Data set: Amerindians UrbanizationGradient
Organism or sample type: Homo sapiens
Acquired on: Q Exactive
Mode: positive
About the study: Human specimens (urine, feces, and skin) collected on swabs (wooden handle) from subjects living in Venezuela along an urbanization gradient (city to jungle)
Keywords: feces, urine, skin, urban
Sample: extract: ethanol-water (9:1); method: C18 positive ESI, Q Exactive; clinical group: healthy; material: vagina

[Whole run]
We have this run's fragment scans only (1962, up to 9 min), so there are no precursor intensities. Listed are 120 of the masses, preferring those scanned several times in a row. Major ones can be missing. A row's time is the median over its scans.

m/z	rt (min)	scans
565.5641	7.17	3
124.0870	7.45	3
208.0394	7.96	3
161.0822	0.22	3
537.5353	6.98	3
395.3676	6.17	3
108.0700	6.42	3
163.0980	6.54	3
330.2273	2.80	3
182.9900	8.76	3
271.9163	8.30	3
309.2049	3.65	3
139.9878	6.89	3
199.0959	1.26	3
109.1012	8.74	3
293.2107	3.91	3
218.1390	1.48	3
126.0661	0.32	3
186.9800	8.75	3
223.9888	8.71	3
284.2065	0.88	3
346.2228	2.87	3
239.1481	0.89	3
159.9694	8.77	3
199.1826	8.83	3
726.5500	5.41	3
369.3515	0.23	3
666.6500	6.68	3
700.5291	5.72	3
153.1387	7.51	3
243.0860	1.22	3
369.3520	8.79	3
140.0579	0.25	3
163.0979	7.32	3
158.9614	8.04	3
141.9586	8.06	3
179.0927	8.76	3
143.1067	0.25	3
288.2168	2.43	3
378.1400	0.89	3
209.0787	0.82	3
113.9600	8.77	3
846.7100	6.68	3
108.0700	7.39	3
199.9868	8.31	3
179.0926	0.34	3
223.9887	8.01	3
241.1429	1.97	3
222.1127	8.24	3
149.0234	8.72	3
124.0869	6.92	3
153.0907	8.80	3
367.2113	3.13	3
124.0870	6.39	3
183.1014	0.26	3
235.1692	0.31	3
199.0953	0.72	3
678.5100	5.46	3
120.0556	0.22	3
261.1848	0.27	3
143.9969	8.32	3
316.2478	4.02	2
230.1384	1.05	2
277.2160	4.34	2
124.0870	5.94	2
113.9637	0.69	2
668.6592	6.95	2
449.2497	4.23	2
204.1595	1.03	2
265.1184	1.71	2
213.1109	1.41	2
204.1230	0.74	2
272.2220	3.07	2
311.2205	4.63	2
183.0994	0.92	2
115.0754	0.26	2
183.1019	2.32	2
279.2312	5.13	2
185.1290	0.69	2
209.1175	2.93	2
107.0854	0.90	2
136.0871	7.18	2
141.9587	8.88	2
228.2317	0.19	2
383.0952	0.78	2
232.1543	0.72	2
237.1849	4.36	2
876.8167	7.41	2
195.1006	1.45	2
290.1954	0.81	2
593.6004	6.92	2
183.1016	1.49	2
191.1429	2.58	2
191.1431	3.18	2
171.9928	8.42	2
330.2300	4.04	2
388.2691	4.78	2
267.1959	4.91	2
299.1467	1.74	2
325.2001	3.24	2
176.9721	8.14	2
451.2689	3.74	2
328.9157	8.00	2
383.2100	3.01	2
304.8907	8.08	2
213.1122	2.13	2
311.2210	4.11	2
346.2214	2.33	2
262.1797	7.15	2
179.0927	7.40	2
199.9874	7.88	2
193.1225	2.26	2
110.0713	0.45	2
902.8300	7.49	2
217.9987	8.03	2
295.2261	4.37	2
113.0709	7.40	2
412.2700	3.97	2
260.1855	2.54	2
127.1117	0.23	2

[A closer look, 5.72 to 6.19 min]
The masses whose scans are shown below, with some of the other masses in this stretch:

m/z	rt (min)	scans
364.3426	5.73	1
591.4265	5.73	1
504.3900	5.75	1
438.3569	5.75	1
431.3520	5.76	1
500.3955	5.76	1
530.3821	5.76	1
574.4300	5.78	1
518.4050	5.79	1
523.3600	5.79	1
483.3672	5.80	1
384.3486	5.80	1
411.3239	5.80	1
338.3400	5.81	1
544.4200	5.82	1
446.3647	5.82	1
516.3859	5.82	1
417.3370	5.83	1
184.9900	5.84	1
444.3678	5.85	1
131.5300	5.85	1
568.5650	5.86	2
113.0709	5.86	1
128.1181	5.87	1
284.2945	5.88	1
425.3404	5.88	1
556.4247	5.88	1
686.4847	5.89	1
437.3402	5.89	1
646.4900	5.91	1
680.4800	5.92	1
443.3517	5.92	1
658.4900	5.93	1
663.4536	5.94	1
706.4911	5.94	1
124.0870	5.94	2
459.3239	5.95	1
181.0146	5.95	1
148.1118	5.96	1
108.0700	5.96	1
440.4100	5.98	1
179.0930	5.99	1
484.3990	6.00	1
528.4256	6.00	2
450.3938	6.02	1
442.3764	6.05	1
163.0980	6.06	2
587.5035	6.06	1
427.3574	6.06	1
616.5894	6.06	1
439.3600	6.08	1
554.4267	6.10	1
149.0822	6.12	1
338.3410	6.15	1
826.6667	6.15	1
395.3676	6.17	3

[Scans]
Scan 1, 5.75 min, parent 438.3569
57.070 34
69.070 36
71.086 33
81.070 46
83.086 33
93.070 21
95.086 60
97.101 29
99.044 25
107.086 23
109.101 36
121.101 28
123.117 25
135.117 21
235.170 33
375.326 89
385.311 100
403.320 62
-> Likely formula C26H44O4 ([M+NH4]+, ion C26H48NO4+).
Peaks:
m/z 57.070 C4H9+
m/z 69.070 C5H9+
m/z 71.086 C5H11+
m/z 81.070 C6H9+
m/z 83.086 C6H11+
m/z 93.070 C7H9+
m/z 95.086 C7H11+
m/z 97.101 C7H13+
m/z 99.044 C5H7O2+
m/z 107.086 C8H11+
m/z 109.101 C8H13+
m/z 123.117 C9H15+
m/z 135.117 C10H15+
m/z 235.170 C15H23O2+
m/z 375.326 C25H43O2+ (loss of CH5NO2)
m/z 385.311 C26H41O2+ (loss of 2 H2O + NH3)
m/z 403.320 C26H43O3+ (loss of H2O + NH3)

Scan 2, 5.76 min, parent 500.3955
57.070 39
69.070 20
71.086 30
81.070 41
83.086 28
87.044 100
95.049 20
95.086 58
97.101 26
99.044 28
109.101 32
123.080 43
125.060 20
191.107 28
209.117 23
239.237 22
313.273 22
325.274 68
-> Best ion formula, uncertain: C28H54NO6+.
Peaks:
m/z 57.070 C4H9+
m/z 69.070 C5H9+
m/z 71.086 C5H11+
m/z 81.070 C6H9+
m/z 83.086 C6H11+
m/z 87.044 C4H7O2+
m/z 95.049 C6H7O+
m/z 95.086 C7H11+
m/z 97.101 C7H13+
m/z 99.044 C5H7O2+
m/z 109.101 C8H13+
m/z 125.060 C7H9O2+
m/z 191.107 C12H15O2+
m/z 209.117 C12H17O3+
m/z 239.237 C16H31O+
m/z 313.273 C19H37O3+
m/z 325.274 C20H37O3+

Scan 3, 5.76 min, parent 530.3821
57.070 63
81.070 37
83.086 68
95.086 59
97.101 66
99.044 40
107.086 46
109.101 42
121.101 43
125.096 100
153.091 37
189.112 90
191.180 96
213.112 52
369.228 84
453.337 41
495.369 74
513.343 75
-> The ion is C32H52NO5+. A better scan would help confirm this.
Peaks:
m/z 57.070 C4H9+
m/z 81.070 C6H9+
m/z 83.086 C6H11+
m/z 95.086 C7H11+
m/z 97.101 C7H13+
m/z 99.044 C5H7O2+
m/z 107.086 C8H11+
m/z 109.101 C8H13+
m/z 153.091 C9H13O2+
m/z 189.112 C9H17O4+
m/z 191.180 C14H23+
m/z 213.112 C11H17O4+
m/z 453.337 C30H45O3+ (loss of C2H7NO2)
m/z 495.369 C32H49NO3+•

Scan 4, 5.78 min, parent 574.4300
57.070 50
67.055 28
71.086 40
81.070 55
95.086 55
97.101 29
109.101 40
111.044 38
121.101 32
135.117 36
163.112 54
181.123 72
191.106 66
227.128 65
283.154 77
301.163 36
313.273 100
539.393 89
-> Best ion formula, uncertain: C31H60NO8+.
Peaks:
m/z 57.070 C4H9+
m/z 67.055 C5H7+
m/z 71.086 C5H11+
m/z 81.070 C6H9+
m/z 95.086 C7H11+
m/z 97.101 C7H13+
m/z 109.101 C8H13+
m/z 111.044 C6H7O2+
m/z 135.117 C10H15+
m/z 163.112 C11H15O+
m/z 181.123 C11H17O2+
m/z 191.106 C12H15O2+
m/z 227.128 C12H19O4+
m/z 283.154 C15H23O5+
m/z 313.273 C19H37O3+
m/z 539.393 C31H55O7+ (loss of H2O + NH3)

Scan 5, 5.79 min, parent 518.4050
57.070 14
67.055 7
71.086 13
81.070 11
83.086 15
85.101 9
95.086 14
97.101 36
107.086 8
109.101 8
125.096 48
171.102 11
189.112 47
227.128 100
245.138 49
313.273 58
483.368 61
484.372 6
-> Best ion formula, uncertain: C28H56NO7+.
Peaks:
m/z 57.070 C4H9+
m/z 67.055 C5H7+
m/z 71.086 C5H11+
m/z 81.070 C6H9+
m/z 83.086 C6H11+
m/z 85.101 C6H13+
m/z 95.086 C7H11+
m/z 97.101 C7H13+
m/z 107.086 C8H11+
m/z 109.101 C8H13+
m/z 171.102 C9H15O3+
m/z 189.112 C9H17O4+
m/z 227.128 C12H19O4+
m/z 245.138 C12H21O5+
m/z 313.273 C19H37O3+
m/z 483.368 C28H51O6+ (loss of H2O + NH3)

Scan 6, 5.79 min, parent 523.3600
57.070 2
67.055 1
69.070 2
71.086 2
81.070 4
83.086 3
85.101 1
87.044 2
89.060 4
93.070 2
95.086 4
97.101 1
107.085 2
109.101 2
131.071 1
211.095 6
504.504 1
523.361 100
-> Best ion formula, uncertain: C28H52NaO7+.
Peaks:
m/z 57.070 C4H9+
m/z 67.055 C5H7+
m/z 69.070 C5H9+
m/z 71.086 C5H11+
m/z 81.070 C6H9+
m/z 83.086 C6H11+
m/z 85.101 C6H13+
m/z 87.044 C4H7O2+
m/z 93.070 C7H9+
m/z 95.086 C7H11+
m/z 97.101 C7H13+
m/z 107.085 C8H11+
m/z 109.101 C8H13+
m/z 131.071 C6H11O3+
m/z 211.095 C9H16NaO4+
m/z 523.361 C28H52NaO7+ precursor

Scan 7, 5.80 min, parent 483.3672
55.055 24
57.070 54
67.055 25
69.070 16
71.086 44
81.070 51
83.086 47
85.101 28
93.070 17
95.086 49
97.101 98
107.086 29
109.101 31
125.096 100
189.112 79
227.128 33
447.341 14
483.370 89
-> Best ion formula, uncertain: C28H51O6+. May be an in-source fragment.
Peaks:
m/z 55.055 C4H7+
m/z 57.070 C4H9+
m/z 67.055 C5H7+
m/z 69.070 C5H9+
m/z 71.086 C5H11+
m/z 81.070 C6H9+
m/z 83.086 C6H11+
m/z 85.101 C6H13+
m/z 93.070 C7H9+
m/z 95.086 C7H11+
m/z 97.101 C7H13+
m/z 107.086 C8H11+
m/z 109.101 C8H13+
m/z 189.112 C9H17O4+
m/z 227.128 C12H19O4+
m/z 483.370 C28H51O6+ precursor

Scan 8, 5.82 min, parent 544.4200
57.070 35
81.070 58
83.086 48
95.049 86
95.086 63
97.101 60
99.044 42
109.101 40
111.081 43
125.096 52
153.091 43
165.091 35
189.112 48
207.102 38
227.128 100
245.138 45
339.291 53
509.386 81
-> Best ion formula, uncertain: C30H58NO7+.
Peaks:
m/z 57.070 C4H9+
m/z 81.070 C6H9+
m/z 83.086 C6H11+
m/z 95.049 C6H7O+
m/z 95.086 C7H11+
m/z 97.101 C7H13+
m/z 99.044 C5H7O2+
m/z 109.101 C8H13+
m/z 111.081 C7H11O+
m/z 153.091 C9H13O2+
m/z 165.091 C10H13O2+
m/z 189.112 C9H17O4+
m/z 207.102 C12H15O3+
m/z 227.128 C12H19O4+
m/z 245.138 C12H21O5+
m/z 339.291 C21H39O3+
m/z 509.386 C30H53O6+ (loss of H2O + NH3)

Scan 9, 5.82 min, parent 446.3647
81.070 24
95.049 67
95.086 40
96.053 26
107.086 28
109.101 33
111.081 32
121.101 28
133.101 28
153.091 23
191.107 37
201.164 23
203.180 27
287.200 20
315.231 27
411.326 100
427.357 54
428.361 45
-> By mass alone: 133.101 C10H13+, 111.081 C7H11O+, 109.101 C8H13+, 107.086 C8H11+, 95.086 C7H11+, 95.049 C6H7O+, 81.070 C6H9+. No confident formula. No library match.

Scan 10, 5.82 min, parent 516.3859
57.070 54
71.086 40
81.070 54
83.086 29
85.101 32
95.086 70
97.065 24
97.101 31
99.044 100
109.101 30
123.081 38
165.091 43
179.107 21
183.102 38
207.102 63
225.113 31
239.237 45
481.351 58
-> Likely formula C28H50O7 ([M+NH4]+, ion C28H54NO7+).
Peaks:
m/z 57.070 C4H9+
m/z 71.086 C5H11+
m/z 81.070 C6H9+
m/z 83.086 C6H11+
m/z 85.101 C6H13+
m/z 95.086 C7H11+
m/z 97.065 C6H9O+
m/z 97.101 C7H13+
m/z 99.044 C5H7O2+
m/z 109.101 C8H13+
m/z 165.091 C10H13O2+
m/z 179.107 C11H15O2+
m/z 183.102 C10H15O3+
m/z 207.102 C12H15O3+
m/z 225.113 C12H17O4+
m/z 239.237 C16H31O+
m/z 481.351 C28H49O6+ (loss of H2O + NH3)

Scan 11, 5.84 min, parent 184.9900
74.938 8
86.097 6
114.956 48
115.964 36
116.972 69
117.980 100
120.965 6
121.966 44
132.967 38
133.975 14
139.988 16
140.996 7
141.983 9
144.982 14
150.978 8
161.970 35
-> Likely inorganic or metal-containing ion.

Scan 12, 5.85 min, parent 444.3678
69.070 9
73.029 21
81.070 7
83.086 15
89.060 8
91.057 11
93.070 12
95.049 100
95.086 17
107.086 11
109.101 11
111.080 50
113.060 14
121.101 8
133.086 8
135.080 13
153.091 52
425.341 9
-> Best ion formula, uncertain: C25H50NO5+.
Peaks:
m/z 69.070 C5H9+
m/z 73.029 C3H5O2+
m/z 81.070 C6H9+
m/z 83.086 C6H11+
m/z 93.070 C7H9+
m/z 95.049 C6H7O+
m/z 95.086 C7H11+
m/z 107.086 C8H11+
m/z 109.101 C8H13+
m/z 111.080 C7H11O+
m/z 113.060 C6H9O2+
m/z 135.080 C9H11O+
m/z 153.091 C9H13O2+

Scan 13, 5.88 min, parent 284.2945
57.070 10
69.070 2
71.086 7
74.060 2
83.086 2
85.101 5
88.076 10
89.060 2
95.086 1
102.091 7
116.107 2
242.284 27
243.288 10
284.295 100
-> Tentatively N-hexadecylacetamide, CCCCCCCCCCCCCCCCNC(C)=O or a related isomer (C18H37NO, [M+H]+).
Peaks:
m/z 57.070 C4H9+
m/z 69.070 C5H9+
m/z 71.086 C5H11+
m/z 74.060 C3H8NO+
m/z 83.086 C6H11+
m/z 85.101 C6H13+
m/z 88.076 C4H10NO+
m/z 95.086 C7H11+
m/z 102.091 C5H12NO+
m/z 116.107 C6H14NO+
m/z 242.284 C16H36N+ (loss of C2H2O)
m/z 284.295 C18H38NO+ precursor

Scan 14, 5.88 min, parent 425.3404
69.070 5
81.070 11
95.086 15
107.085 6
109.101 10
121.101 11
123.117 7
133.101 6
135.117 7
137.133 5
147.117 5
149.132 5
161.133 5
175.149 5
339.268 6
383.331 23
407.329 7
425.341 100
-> The ion is C29H45O2+. Class: Steroids and steroid derivatives. A better scan would help confirm this.
Peaks:
m/z 69.070 C5H9+
m/z 81.070 C6H9+
m/z 95.086 C7H11+
m/z 107.085 C8H11+
m/z 109.101 C8H13+
m/z 123.117 C9H15+
m/z 133.101 C10H13+
m/z 135.117 C10H15+
m/z 137.133 C10H17+
m/z 147.117 C11H15+
m/z 149.132 C11H17+
m/z 161.133 C12H17+
m/z 175.149 C13H19+
m/z 339.268 C24H35O+ (loss of C5H10O)
m/z 383.331 C27H43O+ (loss of C2H2O)
m/z 425.341 C29H45O2+ precursor

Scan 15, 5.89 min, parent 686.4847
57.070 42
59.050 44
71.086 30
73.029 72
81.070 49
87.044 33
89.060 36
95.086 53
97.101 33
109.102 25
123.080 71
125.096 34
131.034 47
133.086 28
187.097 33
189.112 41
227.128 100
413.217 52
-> Likely formula C37H64O10 ([M+NH4]+, ion C37H68NO10+).
Peaks:
m/z 57.070 C4H9+
m/z 59.050 C3H7O+
m/z 71.086 C5H11+
m/z 73.029 C3H5O2+
m/z 81.070 C6H9+
m/z 87.044 C4H7O2+
m/z 95.086 C7H11+
m/z 97.101 C7H13+
m/z 109.102 C8H13+
m/z 131.034 C5H7O4+
m/z 187.097 C9H15O4+
m/z 189.112 C9H17O4+
m/z 227.128 C12H19O4+
m/z 413.217 C21H33O8+

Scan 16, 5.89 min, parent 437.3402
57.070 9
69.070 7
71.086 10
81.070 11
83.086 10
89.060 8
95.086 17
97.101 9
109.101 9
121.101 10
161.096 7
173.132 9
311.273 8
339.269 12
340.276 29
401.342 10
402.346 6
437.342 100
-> Best ion formula, uncertain: C30H45O2+.
Peaks:
m/z 57.070 C4H9+
m/z 69.070 C5H9+
m/z 71.086 C5H11+
m/z 81.070 C6H9+
m/z 83.086 C6H11+
m/z 95.086 C7H11+
m/z 97.101 C7H13+
m/z 109.101 C8H13+
m/z 161.096 C11H13O+
m/z 173.132 C13H17+
m/z 311.273 C23H35+
m/z 339.269 C24H35O+ (loss of C6H10O)
m/z 340.276 C24H36O+•
m/z 437.342 C30H45O2+ precursor

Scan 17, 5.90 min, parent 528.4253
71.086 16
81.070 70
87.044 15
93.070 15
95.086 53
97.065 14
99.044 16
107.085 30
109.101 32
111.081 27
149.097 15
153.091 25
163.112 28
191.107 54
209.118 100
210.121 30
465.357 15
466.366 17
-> Best ion formula, uncertain: C30H58NO6+.
Peaks:
m/z 71.086 C5H11+
m/z 81.070 C6H9+
m/z 87.044 C4H7O2+
m/z 93.070 C7H9+
m/z 95.086 C7H11+
m/z 97.065 C6H9O+
m/z 99.044 C5H7O2+
m/z 107.085 C8H11+
m/z 109.101 C8H13+
m/z 111.081 C7H11O+
m/z 149.097 C10H13O+
m/z 153.091 C9H13O2+
m/z 163.112 C11H15O+
m/z 191.107 C12H15O2+
m/z 209.118 C12H17O3+
m/z 465.357 C28H49O5+
m/z 466.366 C28H50O5+•

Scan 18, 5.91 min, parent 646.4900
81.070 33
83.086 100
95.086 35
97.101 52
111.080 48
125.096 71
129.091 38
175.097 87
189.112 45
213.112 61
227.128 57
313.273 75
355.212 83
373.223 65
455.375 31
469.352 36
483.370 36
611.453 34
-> Best ion formula, uncertain: C35H68NO9+.
Peaks:
m/z 81.070 C6H9+
m/z 83.086 C6H11+
m/z 95.086 C7H11+
m/z 97.101 C7H13+
m/z 111.080 C7H11O+
m/z 129.091 C7H13O2+
m/z 175.097 C8H15O4+
m/z 189.112 C9H17O4+
m/z 213.112 C11H17O4+
m/z 227.128 C12H19O4+
m/z 313.273 C19H37O3+
m/z 355.212 C19H31O6+
m/z 373.223 C19H33O7+
m/z 455.375 C27H51O5+
m/z 469.352 C27H49O6+
m/z 483.370 C28H51O6+
m/z 611.453 C35H63O8+ (loss of H2O + NH3)

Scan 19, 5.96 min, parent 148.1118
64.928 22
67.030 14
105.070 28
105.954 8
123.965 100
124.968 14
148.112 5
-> The ion is C10H14N+. A better scan would help confirm this. Some main peaks are unassigned, so the spectrum may be mixed.

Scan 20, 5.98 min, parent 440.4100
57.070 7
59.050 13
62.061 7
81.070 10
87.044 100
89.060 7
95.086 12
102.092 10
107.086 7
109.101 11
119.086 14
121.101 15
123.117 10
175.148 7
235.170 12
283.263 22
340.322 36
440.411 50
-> Best ion formula, uncertain: C27H54NO3+.
Peaks:
m/z 57.070 C4H9+
m/z 59.050 C3H7O+
m/z 81.070 C6H9+
m/z 87.044 C4H7O2+
m/z 95.086 C7H11+
m/z 107.086 C8H11+
m/z 109.101 C8H13+
m/z 119.086 C9H11+
m/z 123.117 C9H15+
m/z 175.148 C13H19+
m/z 235.170 C15H23O2+
m/z 283.263 C18H35O2+
m/z 340.322 C21H42NO2+
m/z 440.411 C27H54NO3+ precursor

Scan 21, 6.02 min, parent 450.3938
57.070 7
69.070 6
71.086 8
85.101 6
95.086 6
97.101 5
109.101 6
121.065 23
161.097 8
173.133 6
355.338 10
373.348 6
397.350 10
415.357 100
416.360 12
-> Likely formula C28H48O3 ([M+NH4]+, ion C28H52NO3+).
Peaks:
m/z 57.070 C4H9+
m/z 69.070 C5H9+
m/z 71.086 C5H11+
m/z 85.101 C6H13+
m/z 95.086 C7H11+
m/z 97.101 C7H13+
m/z 109.101 C8H13+
m/z 121.065 C8H9O+
m/z 161.097 C11H13O+
m/z 173.133 C13H17+
m/z 373.348 C26H45O+ (loss of C2H7NO2)
m/z 415.357 C28H47O2+ (loss of H2O + NH3)

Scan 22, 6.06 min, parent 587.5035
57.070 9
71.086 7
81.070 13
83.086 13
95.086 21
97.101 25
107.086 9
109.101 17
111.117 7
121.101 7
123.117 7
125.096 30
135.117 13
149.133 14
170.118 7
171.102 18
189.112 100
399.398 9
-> Best ion formula, uncertain: C38H67O4+.
Peaks:
m/z 57.070 C4H9+
m/z 71.086 C5H11+
m/z 81.070 C6H9+
m/z 83.086 C6H11+
m/z 95.086 C7H11+
m/z 97.101 C7H13+
m/z 107.086 C8H11+
m/z 109.101 C8H13+
m/z 111.117 C8H15+
m/z 123.117 C9H15+
m/z 135.117 C10H15+
m/z 149.133 C11H17+
m/z 171.102 C9H15O3+
m/z 189.112 C9H17O4+
m/z 399.398 C29H51+

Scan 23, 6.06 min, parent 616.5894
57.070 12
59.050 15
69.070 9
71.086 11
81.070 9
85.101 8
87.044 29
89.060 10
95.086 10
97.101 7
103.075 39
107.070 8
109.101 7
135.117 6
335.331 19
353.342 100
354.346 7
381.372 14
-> By mass alone: 135.117 C10H15+, 109.101 C8H13+, 107.070 C4H11O3+, 103.075 C5H11O2+, 97.101 C7H13+, 95.086 C7H11+, 89.060 C4H9O2+, 87.044 C4H7O2+, 85.101 C6H13+, 81.070 C6H9+, 71.086 C5H11+, 69.070 C5H9+, 59.050 C3H7O+, 57.070 C4H9+. Formula candidates: C37H78NO5+, score 0.14. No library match.

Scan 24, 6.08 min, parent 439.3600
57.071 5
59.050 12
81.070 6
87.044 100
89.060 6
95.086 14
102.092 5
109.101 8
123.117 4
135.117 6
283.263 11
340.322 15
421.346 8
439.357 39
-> The ion is C30H47O2+.
Peaks:
m/z 57.071 C4H9+
m/z 59.050 C3H7O+
m/z 81.070 C6H9+
m/z 87.044 C4H7O2+
m/z 95.086 C7H11+
m/z 109.101 C8H13+
m/z 123.117 C9H15+
m/z 135.117 C10H15+
m/z 283.263 C18H35O2+
m/z 421.346 C30H45O+ (loss of H2O)
m/z 439.357 C30H47O2+ precursor

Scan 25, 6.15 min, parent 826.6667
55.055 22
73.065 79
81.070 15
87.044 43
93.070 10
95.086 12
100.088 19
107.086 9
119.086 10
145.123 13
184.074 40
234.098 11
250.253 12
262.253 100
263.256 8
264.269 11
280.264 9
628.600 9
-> By mass alone: 145.123 C8H17O2+, 119.086 C9H11+, 107.086 C8H11+, 95.086 C7H11+, 93.070 C7H9+, 87.044 C4H7O2+, 81.070 C6H9+, 73.065 C4H9O+, 55.055 C4H7+. No confident formula. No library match.

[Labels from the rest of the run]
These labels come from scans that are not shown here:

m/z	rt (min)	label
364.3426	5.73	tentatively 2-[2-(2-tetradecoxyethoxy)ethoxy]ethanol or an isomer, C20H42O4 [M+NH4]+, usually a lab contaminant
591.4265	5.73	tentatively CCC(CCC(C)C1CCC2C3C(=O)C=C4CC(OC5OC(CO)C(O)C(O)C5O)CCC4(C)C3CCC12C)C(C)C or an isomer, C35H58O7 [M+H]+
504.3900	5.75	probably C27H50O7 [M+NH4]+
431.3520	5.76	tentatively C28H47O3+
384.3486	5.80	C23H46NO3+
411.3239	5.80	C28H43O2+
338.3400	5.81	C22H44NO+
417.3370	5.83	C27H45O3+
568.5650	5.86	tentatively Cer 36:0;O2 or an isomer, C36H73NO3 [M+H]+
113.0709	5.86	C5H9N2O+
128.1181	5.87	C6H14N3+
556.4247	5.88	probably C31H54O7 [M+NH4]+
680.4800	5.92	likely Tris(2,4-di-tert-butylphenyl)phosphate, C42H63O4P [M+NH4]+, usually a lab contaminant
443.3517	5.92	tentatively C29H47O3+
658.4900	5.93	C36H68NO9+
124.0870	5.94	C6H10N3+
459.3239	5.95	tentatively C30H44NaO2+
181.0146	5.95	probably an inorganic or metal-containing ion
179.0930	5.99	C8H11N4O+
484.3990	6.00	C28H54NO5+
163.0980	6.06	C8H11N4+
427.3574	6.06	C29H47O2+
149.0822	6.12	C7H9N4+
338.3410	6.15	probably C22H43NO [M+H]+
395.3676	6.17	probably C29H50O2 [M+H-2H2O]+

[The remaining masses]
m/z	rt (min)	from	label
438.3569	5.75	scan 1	probably C26H44O4 [M+NH4]+
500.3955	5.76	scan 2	tentatively C28H54NO6+
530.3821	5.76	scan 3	probably C32H52NO5+
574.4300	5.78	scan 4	tentatively C31H60NO8+
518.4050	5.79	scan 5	tentatively C28H56NO7+
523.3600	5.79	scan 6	tentatively C28H52NaO7+
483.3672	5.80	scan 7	tentatively C28H51O6+
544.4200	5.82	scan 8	tentatively C30H58NO7+
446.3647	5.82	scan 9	unassigned
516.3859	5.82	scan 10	probably C28H50O7 [M+NH4]+
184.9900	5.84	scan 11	probably an inorganic or metal-containing ion
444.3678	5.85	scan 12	tentatively C25H50NO5+
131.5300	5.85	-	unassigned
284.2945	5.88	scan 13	tentatively N-hexadecylacetamide or an isomer, C18H37NO [M+H]+
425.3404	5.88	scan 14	probably C29H45O2+
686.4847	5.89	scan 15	probably C37H64O10 [M+NH4]+
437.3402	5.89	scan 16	tentatively C30H45O2+
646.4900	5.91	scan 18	tentatively C35H68NO9+
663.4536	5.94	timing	probably [M+H]+ of the molecule that gives 680.4800 (likely Tris(2,4-di-tert-butylphenyl)phosphate), usually a lab contaminant
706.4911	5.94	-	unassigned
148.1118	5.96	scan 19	probably C10H14N+ (the spectrum may be mixed)
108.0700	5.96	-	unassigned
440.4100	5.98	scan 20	tentatively C27H54NO3+
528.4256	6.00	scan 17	tentatively C30H58NO6+
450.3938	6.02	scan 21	probably C28H48O3 [M+NH4]+
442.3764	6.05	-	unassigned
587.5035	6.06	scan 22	tentatively C38H67O4+
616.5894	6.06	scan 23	unassigned
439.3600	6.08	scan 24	C30H47O2+
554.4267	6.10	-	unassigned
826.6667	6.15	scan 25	unassigned

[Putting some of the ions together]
- At 5.92 min, 2 masses probably come from one molecule, likely Tris(2,4-di-tert-butylphenyl)phosphate (C42H63O4P), usually a lab contaminant: 680.4800 [M+NH4]+ and 663.4536 [M+H]+.